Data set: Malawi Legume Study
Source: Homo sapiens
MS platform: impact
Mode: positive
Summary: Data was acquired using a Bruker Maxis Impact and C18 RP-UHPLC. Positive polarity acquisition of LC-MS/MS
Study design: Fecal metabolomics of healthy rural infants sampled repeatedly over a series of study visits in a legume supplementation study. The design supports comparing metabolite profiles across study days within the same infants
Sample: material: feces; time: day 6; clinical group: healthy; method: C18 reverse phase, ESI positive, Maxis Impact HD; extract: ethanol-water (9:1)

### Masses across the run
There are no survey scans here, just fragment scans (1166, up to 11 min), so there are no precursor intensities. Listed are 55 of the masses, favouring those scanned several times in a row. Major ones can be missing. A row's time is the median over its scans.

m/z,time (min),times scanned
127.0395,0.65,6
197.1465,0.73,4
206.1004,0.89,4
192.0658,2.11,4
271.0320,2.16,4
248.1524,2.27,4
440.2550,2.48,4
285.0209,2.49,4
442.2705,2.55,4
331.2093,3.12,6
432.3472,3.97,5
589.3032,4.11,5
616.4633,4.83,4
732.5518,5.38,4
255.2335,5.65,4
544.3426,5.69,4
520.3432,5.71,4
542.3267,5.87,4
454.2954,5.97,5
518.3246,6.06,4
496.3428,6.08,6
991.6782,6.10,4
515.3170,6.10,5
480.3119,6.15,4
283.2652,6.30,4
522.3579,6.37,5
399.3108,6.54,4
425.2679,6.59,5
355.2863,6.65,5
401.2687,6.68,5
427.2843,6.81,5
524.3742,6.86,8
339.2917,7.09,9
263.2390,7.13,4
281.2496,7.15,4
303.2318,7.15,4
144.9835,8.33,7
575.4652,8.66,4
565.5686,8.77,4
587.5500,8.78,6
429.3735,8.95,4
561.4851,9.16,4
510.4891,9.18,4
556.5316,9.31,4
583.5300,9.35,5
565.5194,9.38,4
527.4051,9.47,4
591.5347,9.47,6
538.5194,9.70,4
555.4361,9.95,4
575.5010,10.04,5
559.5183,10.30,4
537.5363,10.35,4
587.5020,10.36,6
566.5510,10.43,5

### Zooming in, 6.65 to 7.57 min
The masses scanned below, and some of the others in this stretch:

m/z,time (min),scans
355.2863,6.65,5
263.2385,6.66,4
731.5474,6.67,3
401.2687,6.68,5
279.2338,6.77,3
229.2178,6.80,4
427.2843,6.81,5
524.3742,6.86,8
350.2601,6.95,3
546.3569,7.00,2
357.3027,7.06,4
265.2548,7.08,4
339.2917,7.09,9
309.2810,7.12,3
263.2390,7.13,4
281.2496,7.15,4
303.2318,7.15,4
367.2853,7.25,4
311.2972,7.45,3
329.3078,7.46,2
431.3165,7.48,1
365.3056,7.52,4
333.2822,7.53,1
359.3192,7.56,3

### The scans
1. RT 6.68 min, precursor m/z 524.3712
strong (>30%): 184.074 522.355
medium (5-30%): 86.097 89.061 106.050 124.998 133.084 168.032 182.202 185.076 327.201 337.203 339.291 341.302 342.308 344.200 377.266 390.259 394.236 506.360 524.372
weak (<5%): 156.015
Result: Composition C26H55NO7P+; not identified further. This scan alone may not settle the call.

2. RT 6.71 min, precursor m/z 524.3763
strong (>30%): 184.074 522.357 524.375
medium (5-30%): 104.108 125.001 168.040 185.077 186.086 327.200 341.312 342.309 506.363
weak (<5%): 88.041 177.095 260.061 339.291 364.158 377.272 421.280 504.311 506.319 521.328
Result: Lipid: LPC 18:0 (C26H54NO7P, [M+H]+).
Annotated peaks: 524.375: C26H55NO7P+ precursor | 506.363: C26H53NO6P+ (loss of H2O) | 377.272: C23H37O4+ | 184.074: C5H15NO4P+ | 125.001: C2H6O4P+ | 104.108: C5H14NO+

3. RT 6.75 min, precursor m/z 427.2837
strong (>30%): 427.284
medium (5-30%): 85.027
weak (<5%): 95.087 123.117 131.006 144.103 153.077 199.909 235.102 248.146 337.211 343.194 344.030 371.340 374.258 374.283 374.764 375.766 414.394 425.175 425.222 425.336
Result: Ion formula probably C25H40NaO4+. This scan alone may not settle the call.

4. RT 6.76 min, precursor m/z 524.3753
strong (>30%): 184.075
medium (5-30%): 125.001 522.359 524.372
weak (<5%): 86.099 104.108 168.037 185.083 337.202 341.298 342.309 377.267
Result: Lipid: LPC 18:0 (C26H54NO7P, [M+H]+).
Annotated peaks: 524.372: C26H55NO7P+ precursor | 184.075: C5H15NO4P+ | 125.001: C2H6O4P+

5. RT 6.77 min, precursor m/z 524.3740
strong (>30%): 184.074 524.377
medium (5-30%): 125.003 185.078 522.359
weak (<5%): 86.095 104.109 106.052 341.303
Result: [M+H]+ of LPC 18:0, C26H54NO7P (rule-based lipid annotation).
Annotated peaks: 524.377: C26H55NO7P+ precursor | 184.074: C5H15NO4P+

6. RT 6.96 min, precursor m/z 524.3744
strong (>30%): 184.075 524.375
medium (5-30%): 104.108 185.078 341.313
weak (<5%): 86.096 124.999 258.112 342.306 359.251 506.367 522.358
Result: Fragments are those of a lysophosphatidylcholine. Mass fits LPC 18:0, C26H54NO7P, as [M+H]+.
Annotated peaks: 524.375: C26H55NO7P+ precursor | 506.367: C26H53NO6P+ (loss of H2O) | 184.075: C5H15NO4P+ | 104.108: C5H14NO+

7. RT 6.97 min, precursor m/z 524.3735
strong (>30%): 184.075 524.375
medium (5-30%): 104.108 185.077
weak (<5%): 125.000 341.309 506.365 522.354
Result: Fragments are those of a lysophosphatidylcholine. Mass fits LPC 18:0, C26H54NO7P, as [M+H]+.
Annotated peaks: 524.375: C26H55NO7P+ precursor | 506.365: C26H53NO6P+ (loss of H2O) | 184.075: C5H15NO4P+ | 125.000: C2H6O4P+ | 104.108: C5H14NO+

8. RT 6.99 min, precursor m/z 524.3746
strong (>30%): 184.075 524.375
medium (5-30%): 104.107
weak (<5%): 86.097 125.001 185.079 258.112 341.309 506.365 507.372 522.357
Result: lysophosphatidylcholine; LPC 18:0; C26H54NO7P; [M+H]+. The spectrum gives chain length, not branching or attachment site.
Annotated peaks: 524.375: C26H55NO7P+ precursor | 506.365: C26H53NO6P+ (loss of H2O) | 184.075: C5H15NO4P+ | 125.001: C2H6O4P+ | 104.107: C5H14NO+

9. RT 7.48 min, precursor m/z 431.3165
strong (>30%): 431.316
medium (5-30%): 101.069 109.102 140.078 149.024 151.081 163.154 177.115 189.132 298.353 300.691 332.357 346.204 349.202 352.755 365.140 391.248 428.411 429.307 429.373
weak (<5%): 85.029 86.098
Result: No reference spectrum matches. Formula: undetermined. By mass alone: 109.102 C8H13+, 85.029 C4H5O2+.

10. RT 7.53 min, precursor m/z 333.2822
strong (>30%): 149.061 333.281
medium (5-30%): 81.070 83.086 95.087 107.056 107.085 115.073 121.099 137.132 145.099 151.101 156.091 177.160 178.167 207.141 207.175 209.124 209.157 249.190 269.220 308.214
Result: Composition C22H37O2+; not identified further. This scan alone may not settle the call.

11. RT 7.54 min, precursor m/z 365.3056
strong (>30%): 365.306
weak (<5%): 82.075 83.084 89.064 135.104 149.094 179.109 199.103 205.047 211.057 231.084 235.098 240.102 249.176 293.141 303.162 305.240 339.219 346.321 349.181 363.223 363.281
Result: Ion formula probably C23H41O3+. This scan alone may not settle the call.

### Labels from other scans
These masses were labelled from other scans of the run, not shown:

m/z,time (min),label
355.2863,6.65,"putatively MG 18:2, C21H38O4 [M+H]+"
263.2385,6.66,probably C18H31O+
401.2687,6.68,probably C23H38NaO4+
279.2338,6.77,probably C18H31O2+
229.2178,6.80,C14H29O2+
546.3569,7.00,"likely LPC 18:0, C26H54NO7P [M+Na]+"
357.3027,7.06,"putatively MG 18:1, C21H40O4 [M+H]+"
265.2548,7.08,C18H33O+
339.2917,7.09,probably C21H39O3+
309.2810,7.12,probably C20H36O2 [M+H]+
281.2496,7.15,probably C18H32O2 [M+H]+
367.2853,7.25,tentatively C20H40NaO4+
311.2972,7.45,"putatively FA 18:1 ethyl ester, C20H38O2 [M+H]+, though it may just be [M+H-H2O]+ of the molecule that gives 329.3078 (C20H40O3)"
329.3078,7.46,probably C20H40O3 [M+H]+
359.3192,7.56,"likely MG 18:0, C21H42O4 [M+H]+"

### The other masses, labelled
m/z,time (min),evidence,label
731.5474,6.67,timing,probably [2M+Na]+ of the molecule that gives 355.2863 (putatively MG 18:2)
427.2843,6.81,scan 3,tentatively C25H40NaO4+
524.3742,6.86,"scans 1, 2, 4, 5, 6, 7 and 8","LPC 18:0, C26H54NO7P [M+H]+"
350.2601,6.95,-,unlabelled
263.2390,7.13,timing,probably [M+H-H2O]+ of the molecule that gives 281.2496 (C18H32O2)
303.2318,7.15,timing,probably [M+Na]+ of the molecule that gives 281.2496 (C18H32O2)
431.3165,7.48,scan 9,unlabelled
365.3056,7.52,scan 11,tentatively C23H41O3+
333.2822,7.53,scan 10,probably C22H37O2+

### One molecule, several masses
- At 6.65 min, 2 masses probably come from one molecule, putatively MG 18:2 (C21H38O4): 355.2863 [M+H]+ and 731.5474 [2M+Na]+.
- At 7.15 min, 3 masses probably come from one molecule, C18H32O2: 281.2496 [M+H]+, 303.2318 [M+Na]+ and 263.2390 [M+H-H2O]+.